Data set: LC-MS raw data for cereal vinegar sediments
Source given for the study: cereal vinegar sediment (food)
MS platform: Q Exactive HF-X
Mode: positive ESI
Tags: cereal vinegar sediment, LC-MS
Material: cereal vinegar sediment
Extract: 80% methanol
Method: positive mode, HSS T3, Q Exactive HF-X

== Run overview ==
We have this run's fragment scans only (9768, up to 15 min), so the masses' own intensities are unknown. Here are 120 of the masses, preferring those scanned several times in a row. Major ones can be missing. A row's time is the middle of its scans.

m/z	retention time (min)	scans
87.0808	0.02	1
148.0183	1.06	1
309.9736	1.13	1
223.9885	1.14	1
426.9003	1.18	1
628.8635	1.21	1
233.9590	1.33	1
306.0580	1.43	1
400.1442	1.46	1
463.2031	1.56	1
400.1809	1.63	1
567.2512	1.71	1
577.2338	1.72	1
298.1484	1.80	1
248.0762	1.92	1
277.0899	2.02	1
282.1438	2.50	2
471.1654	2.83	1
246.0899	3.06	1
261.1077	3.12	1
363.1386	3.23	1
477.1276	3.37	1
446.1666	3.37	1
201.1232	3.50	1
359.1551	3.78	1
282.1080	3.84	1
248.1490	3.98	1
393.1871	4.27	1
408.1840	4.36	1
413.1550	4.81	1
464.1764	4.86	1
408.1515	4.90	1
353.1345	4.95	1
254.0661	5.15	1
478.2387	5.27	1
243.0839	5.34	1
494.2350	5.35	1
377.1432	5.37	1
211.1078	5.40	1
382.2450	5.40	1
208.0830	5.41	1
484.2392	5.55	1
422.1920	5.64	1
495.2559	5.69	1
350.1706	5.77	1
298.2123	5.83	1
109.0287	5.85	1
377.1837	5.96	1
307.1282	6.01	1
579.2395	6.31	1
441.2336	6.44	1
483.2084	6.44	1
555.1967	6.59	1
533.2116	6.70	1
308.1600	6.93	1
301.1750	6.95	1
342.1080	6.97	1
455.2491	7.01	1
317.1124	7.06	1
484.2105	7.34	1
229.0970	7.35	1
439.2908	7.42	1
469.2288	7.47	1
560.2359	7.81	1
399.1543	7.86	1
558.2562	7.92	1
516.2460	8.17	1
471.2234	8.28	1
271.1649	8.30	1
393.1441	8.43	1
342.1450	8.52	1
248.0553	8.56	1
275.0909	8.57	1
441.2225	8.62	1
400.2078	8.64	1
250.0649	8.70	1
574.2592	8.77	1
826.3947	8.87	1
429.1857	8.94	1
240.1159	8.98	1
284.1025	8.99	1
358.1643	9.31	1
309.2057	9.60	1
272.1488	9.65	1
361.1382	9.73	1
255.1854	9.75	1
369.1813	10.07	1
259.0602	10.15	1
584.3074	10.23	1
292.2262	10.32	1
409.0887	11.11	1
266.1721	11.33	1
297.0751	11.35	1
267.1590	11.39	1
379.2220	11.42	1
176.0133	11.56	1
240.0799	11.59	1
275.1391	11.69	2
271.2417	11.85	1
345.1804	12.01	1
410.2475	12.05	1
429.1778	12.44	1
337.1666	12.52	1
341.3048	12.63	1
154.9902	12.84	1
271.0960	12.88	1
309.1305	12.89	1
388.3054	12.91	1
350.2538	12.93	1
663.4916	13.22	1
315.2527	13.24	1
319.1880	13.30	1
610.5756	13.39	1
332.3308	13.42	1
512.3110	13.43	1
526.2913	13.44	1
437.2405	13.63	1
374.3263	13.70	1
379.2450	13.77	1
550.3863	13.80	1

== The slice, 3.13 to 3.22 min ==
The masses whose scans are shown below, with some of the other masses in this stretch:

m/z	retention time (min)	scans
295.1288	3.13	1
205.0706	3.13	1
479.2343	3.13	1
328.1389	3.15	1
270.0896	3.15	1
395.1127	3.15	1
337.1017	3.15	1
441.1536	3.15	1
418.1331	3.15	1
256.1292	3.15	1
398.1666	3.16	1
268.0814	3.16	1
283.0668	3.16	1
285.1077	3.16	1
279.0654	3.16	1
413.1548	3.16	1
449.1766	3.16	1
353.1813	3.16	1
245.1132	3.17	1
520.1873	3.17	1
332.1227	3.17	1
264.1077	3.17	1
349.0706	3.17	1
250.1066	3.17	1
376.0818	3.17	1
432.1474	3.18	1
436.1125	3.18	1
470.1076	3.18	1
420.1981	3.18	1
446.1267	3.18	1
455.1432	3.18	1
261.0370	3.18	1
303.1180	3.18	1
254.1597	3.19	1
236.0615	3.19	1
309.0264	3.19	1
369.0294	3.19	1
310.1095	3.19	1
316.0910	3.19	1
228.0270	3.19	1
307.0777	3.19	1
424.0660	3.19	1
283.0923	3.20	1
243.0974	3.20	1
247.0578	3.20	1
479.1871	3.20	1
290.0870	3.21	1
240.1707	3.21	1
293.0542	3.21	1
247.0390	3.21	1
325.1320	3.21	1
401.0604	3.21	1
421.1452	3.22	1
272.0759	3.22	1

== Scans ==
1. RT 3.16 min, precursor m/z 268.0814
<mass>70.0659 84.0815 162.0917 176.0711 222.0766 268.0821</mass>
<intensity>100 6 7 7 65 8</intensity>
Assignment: Composition C12H14NO6+; not identified further.
Fragment ions: m/z 268.0821 C12H14NO6+ (precursor) | m/z 222.0766 C11H12NO4+ | m/z 176.0711 C10H10NO2+ | m/z 162.0917 C10H12NO+ | m/z 84.0815 C5H10N+ | m/z 70.0659 C4H8N+

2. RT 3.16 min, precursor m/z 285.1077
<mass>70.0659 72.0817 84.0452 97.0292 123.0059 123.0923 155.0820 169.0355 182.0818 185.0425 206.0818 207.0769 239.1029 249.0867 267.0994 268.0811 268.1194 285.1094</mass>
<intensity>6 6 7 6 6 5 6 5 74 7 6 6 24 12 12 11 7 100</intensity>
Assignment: Likely formula C12H16N2O6 ([M+H]+, ion C12H17N2O6+).
Fragment ions: m/z 285.1094 C12H17N2O6+ (precursor) | m/z 267.0994 C12H15N2O5+ | m/z 239.1029 C11H15N2O4+ | m/z 207.0769 C10H11N2O3+ | m/z 206.0818 C11H12NO3+ | m/z 182.0818 C9H12NO3+ | m/z 155.0820 C7H11N2O2+ | m/z 123.0923 C7H11N2+ | m/z 97.0292 C5H5O2+ | m/z 84.0452 C4H6NO+ | m/z 72.0817 C4H10N+ | m/z 70.0659 C4H8N+

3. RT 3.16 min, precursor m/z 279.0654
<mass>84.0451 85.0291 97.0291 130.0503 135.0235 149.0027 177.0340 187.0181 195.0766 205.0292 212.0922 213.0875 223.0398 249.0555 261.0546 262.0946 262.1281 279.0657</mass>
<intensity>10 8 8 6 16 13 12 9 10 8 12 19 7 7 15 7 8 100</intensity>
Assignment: Likely calcium adduct ion: CaC11H15N2O4+.

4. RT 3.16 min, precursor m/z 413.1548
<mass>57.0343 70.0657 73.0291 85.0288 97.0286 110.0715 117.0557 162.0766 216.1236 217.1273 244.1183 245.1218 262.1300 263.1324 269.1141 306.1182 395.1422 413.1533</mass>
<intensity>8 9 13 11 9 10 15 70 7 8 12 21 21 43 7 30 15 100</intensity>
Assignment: Fragments with one fitting formula: 162.0766 C6H12NO4+, 110.0715 C5H8N3+, 97.0286 C5H5O2+, 85.0288 C4H5O2+, 73.0291 C3H5O2+, 70.0657 C4H8N+.

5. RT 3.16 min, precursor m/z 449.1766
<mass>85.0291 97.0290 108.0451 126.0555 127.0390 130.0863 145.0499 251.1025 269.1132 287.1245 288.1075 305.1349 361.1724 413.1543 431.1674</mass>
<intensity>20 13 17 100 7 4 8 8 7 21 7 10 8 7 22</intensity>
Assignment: Ion formula probably C18H29N2O11+.
Fragment ions: m/z 431.1674 C18H27N2O10+ | m/z 305.1349 C12H21N2O7+ | m/z 287.1245 C12H19N2O6+ | m/z 145.0499 C6H9O4+ | m/z 130.0863 C6H12NO2+ | m/z 127.0390 C6H7O3+ | m/z 126.0555 C6H8NO2+ | m/z 108.0451 C6H6NO+ | m/z 97.0290 C5H5O2+ | m/z 85.0291 C4H5O2+

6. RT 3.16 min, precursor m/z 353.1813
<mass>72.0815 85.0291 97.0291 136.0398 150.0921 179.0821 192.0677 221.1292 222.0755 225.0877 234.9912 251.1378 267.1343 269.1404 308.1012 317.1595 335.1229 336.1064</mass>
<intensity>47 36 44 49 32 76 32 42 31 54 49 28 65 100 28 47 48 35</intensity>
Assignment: Fragments with one fitting formula: 150.0921 C9H12NO+, 97.0291 C5H5O2+, 85.0291 C4H5O2+, 72.0815 C4H10N+. Tentative formulas, best first: C16H25N4O5+, score 0.11.

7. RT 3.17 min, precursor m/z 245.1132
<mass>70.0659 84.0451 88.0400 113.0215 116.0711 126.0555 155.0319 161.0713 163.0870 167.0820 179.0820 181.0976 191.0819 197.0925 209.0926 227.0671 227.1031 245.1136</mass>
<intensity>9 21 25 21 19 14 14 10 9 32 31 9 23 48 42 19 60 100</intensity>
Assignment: Composition C10H17N2O5+; not identified further.
Fragment ions: m/z 245.1136 C10H17N2O5+ (precursor) | m/z 227.1031 C10H15N2O4+ | m/z 209.0926 C10H13N2O3+ | m/z 197.0925 C9H13N2O3+ | m/z 191.0819 C10H11N2O2+ | m/z 181.0976 C9H13N2O2+ | m/z 179.0820 C9H11N2O2+ | m/z 167.0820 C8H11N2O2+ | m/z 163.0870 C9H11N2O+ | m/z 161.0713 C9H9N2O+ | m/z 126.0555 C6H8NO2+ | m/z 116.0711 C5H10NO2+ | m/z 88.0400 C3H6NO2+ | m/z 84.0451 C4H6NO+ | m/z 70.0659 C4H8N+

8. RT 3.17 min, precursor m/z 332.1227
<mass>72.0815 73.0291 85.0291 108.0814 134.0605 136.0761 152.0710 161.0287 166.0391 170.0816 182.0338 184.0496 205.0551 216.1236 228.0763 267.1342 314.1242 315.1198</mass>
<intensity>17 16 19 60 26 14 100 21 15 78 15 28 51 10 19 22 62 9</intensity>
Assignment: Fragments with one fitting formula: 170.0816 C8H12NO3+, 152.0710 C8H10NO2+, 136.0761 C8H10NO+, 108.0814 C7H10N+, 85.0291 C4H5O2+, 73.0291 C3H5O2+, 72.0815 C4H10N+.

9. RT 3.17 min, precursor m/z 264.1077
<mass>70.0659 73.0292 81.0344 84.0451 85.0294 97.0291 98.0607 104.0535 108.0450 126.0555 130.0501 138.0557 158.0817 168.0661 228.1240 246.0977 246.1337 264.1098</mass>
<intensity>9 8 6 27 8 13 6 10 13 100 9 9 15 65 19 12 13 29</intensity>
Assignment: Likely formula C10H17NO7 ([M+H]+, ion C10H18NO7+).
Fragment ions: m/z 264.1098 C10H18NO7+ (precursor) | m/z 246.0977 C10H16NO6+ | m/z 168.0661 C8H10NO3+ | m/z 158.0817 C7H12NO3+ | m/z 138.0557 C7H8NO2+ | m/z 130.0501 C5H8NO3+ | m/z 126.0555 C6H8NO2+ | m/z 108.0450 C6H6NO+ | m/z 98.0607 C5H8NO+ | m/z 97.0291 C5H5O2+ | m/z 85.0294 C4H5O2+ | m/z 84.0451 C4H6NO+ | m/z 81.0344 C5H5O+ | m/z 73.0292 C3H5O2+ | m/z 70.0659 C4H8N+

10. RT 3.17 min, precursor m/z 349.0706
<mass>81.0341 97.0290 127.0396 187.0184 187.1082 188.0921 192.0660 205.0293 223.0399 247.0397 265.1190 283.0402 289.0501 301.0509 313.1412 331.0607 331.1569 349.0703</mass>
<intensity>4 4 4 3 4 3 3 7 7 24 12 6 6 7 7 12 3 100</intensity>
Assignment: Mass differences fit H2O to 331.0607, C2H4O2 to 289.0501, C6H10O5 to 187.0184. Fragments with one fitting formula: 127.0396 C6H7O3+, 97.0290 C5H5O2+, 81.0341 C5H5O+.

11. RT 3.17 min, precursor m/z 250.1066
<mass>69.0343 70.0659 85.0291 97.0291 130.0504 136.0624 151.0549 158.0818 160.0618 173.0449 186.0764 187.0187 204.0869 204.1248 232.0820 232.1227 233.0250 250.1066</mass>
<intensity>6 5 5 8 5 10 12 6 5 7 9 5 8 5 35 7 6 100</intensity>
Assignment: Fragments with one fitting formula: 158.0818 C7H12NO3+, 136.0624 C5H6N5+, 130.0504 C5H8NO3+, 97.0291 C5H5O2+, 85.0291 C4H5O2+, 70.0659 C4H8N+, 69.0343 C4H5O+. Often a marker: 136.0624 (protonated adenine), 70.0659 (proline immonium); isomers are possible.

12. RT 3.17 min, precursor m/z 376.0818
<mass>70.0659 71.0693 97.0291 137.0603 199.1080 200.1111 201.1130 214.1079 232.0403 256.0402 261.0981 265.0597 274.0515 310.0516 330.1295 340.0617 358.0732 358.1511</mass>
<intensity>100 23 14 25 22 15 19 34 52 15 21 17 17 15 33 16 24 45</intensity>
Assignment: Mass differences fit H2O to 358.0732, 2 H2O to 340.0617. Fragments with one fitting formula: 137.0603 C8H9O2+, 97.0291 C5H5O2+, 70.0659 C4H8N+. Often a marker: 70.0659 (proline immonium); isomers are possible.

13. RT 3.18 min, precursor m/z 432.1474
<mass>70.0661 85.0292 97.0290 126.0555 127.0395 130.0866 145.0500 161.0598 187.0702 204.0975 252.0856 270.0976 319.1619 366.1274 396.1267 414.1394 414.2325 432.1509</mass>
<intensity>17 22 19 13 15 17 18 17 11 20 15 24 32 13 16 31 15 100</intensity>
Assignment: Ion formula probably C16H27NNaO11+. This ion alone may not settle the call.
Fragment ions: m/z 432.1509 C16H27NNaO11+ (precursor) | m/z 414.1394 C16H25NNaO10+ | m/z 270.0976 C12H16NO6+ | m/z 252.0856 C10H15NNaO5+ | m/z 161.0598 C10H9O2+ | m/z 145.0500 C6H9O4+ | m/z 130.0866 C6H12NO2+ | m/z 127.0395 C6H7O3+ | m/z 126.0555 C6H8NO2+ | m/z 97.0290 C5H5O2+ | m/z 85.0292 C4H5O2+ | m/z 70.0661 C4H8N+

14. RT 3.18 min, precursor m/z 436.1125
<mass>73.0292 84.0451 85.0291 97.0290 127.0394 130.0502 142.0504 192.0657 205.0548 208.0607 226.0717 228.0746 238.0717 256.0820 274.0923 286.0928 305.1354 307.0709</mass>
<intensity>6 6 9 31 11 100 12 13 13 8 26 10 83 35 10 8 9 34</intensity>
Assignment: Mass differences fit C5H7NO3 to 307.0709. Fragments with one fitting formula: 142.0504 C6H8NO3+, 130.0502 C5H8NO3+, 127.0394 C6H7O3+, 97.0290 C5H5O2+, 85.0291 C4H5O2+, 84.0451 C4H6NO+, 73.0292 C3H5O2+.

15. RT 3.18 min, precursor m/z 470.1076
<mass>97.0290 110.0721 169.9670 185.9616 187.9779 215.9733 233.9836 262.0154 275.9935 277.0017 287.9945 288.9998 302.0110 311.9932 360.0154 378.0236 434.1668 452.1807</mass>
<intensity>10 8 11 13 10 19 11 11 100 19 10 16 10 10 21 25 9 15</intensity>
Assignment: Likely iron adduct ion: FeC16H30O12+.

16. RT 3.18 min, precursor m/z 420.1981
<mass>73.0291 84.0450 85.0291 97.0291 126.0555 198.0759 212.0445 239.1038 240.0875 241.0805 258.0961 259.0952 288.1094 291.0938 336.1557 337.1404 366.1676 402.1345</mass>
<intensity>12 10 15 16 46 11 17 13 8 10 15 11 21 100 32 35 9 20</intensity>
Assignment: Fragments with one fitting formula: 126.0555 C6H8NO2+, 97.0291 C5H5O2+, 85.0291 C4H5O2+, 84.0450 C4H6NO+, 73.0291 C3H5O2+.

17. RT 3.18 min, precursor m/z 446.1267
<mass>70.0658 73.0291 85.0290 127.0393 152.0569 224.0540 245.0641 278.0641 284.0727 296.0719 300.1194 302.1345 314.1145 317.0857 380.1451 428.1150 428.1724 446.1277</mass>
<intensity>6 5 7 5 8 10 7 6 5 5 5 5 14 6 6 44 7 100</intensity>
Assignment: Mass differences fit C5H7NO3 to 317.0857. Fragments with one fitting formula: 127.0393 C6H7O3+, 85.0290 C4H5O2+, 73.0291 C3H5O2+, 70.0658 C4H8N+.

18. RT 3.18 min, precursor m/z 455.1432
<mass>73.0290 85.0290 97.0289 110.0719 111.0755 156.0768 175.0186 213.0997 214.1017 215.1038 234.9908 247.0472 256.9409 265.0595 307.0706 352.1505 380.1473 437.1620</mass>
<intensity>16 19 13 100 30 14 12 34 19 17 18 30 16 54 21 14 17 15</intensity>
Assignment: Fragments with one fitting formula: 110.0719 C5H8N3+, 97.0289 C5H5O2+, 85.0290 C4H5O2+, 73.0290 C3H5O2+. Often a marker: 110.0719 (histidine immonium); isomers are possible.

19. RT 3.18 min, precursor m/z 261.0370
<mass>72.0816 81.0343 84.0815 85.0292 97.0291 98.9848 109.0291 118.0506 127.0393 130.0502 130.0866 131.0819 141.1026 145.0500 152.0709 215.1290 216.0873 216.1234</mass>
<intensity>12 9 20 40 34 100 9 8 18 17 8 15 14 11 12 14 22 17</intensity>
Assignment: Mass differences fit C6H10O5 to 98.9848. Fragments with one fitting formula: 130.0502 C5H8NO3+, 127.0393 C6H7O3+, 118.0506 C4H8NO3+, 109.0291 C6H5O2+, 97.0291 C5H5O2+, 85.0292 C4H5O2+, 81.0343 C5H5O+.

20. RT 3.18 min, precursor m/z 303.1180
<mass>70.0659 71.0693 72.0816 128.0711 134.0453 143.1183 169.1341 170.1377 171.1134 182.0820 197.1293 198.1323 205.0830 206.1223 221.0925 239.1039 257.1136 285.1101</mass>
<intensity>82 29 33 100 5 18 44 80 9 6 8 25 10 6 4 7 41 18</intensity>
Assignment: Likely formula C12H18N2O7 ([M+H]+, ion C12H19N2O7+).
Fragment ions: m/z 285.1101 C12H17N2O6+ | m/z 257.1136 C11H17N2O5+ | m/z 239.1039 C11H15N2O4+ | m/z 221.0925 C11H13N2O3+ | m/z 205.0830 C7H13N2O5+ | m/z 197.1293 C10H17N2O2+ | m/z 182.0820 C9H12NO3+ | m/z 171.1134 C8H15N2O2+ | m/z 169.1341 C9H17N2O+ | m/z 143.1183 C7H15N2O+ | m/z 134.0453 C4H8NO4+ | m/z 128.0711 C6H10NO2+ | m/z 72.0816 C4H10N+ | m/z 70.0659 C4H8N+

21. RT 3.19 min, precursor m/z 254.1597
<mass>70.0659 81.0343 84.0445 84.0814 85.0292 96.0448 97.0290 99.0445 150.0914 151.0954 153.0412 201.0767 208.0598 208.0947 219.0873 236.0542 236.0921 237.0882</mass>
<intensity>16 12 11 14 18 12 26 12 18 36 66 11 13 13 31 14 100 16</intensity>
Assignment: Ion formula probably C10H24NO6+. This ion alone may not settle the call.

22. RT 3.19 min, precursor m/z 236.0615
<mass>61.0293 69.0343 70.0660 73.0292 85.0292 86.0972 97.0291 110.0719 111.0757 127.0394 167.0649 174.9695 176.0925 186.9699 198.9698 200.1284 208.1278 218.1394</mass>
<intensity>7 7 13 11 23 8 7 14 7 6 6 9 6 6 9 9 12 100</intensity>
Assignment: Fragments with one fitting formula: 110.0719 C5H8N3+, 86.0972 C5H12N+, 85.0292 C4H5O2+, 73.0292 C3H5O2+.

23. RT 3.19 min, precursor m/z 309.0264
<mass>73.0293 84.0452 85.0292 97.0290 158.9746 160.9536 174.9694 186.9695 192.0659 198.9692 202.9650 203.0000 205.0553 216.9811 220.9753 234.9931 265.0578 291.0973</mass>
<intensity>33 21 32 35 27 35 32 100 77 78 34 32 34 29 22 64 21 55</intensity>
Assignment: Fragments with one fitting formula: 97.0290 C5H5O2+, 85.0292 C4H5O2+, 84.0452 C4H6NO+. Often a marker: 84.0452 (glutamate or glutamine fragment); isomers are possible.

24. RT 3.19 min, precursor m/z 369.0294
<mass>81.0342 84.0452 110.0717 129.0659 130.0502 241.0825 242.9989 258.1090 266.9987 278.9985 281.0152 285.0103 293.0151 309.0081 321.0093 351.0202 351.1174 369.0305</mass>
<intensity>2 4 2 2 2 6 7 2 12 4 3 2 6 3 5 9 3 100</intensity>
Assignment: Mass differences fit H2O to 351.0202. Fragments with one fitting formula: 130.0502 C5H8NO3+, 110.0717 C5H8N3+, 84.0452 C4H6NO+, 81.0342 C5H5O+. Often a marker: 84.0452 (glutamate or glutamine fragment); isomers are possible.

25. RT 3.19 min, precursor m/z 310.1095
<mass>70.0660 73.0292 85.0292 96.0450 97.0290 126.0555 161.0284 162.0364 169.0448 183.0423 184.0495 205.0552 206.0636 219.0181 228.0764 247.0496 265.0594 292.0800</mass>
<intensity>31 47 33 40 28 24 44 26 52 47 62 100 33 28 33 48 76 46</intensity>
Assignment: Likely calcium adduct ion: CaC11H25NO4Cl+.

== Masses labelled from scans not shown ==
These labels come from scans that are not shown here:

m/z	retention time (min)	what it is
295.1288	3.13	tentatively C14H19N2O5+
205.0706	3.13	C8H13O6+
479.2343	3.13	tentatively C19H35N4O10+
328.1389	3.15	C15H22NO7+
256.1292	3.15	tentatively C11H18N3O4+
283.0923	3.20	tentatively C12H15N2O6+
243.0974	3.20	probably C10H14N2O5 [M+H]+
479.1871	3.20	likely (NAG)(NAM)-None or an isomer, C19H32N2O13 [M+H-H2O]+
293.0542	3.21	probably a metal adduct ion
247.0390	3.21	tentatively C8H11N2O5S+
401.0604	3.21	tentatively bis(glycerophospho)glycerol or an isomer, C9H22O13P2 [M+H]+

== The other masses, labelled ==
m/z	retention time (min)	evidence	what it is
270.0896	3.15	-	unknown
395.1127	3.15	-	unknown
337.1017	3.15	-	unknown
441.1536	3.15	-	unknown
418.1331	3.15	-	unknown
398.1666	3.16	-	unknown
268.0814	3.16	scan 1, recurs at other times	C12H14NO6+ (perhaps background, or a peak's tail)
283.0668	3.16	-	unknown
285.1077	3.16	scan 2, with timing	probably [M+H-H2O]+ of the molecule that gives 303.1180 (C12H18N2O7)
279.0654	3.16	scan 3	probably a calcium adduct ion
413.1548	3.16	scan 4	unknown
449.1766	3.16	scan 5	tentatively C18H29N2O11+
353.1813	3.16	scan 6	unknown
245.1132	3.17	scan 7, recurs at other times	C10H17N2O5+ (perhaps background, or a peak's tail)
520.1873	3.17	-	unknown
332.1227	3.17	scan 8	unknown
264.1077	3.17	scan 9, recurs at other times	probably C10H17NO7 [M+H]+ (perhaps background, or a peak's tail)
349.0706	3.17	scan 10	unknown
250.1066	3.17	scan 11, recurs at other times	unknown (perhaps background, or a peak's tail)
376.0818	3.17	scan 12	unknown
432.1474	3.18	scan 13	tentatively C16H27NNaO11+
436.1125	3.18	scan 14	unknown
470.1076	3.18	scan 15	probably an iron adduct ion
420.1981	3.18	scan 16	unknown
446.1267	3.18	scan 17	unknown
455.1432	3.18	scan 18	unknown
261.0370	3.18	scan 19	unknown
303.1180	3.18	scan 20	probably C12H18N2O7 [M+H]+
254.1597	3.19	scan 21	tentatively C10H24NO6+
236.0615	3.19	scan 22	unknown
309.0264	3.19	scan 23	unknown
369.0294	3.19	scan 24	unknown
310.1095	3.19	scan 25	probably a calcium adduct ion
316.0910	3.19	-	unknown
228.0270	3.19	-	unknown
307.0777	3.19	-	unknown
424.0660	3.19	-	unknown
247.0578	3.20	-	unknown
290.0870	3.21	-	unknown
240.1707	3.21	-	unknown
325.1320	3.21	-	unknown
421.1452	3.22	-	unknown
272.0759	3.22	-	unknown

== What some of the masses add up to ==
- At 3.18 min, 2 masses probably come from one molecule, C12H18N2O7: 303.1180 [M+H]+ and 285.1077 [M+H-H2O]+.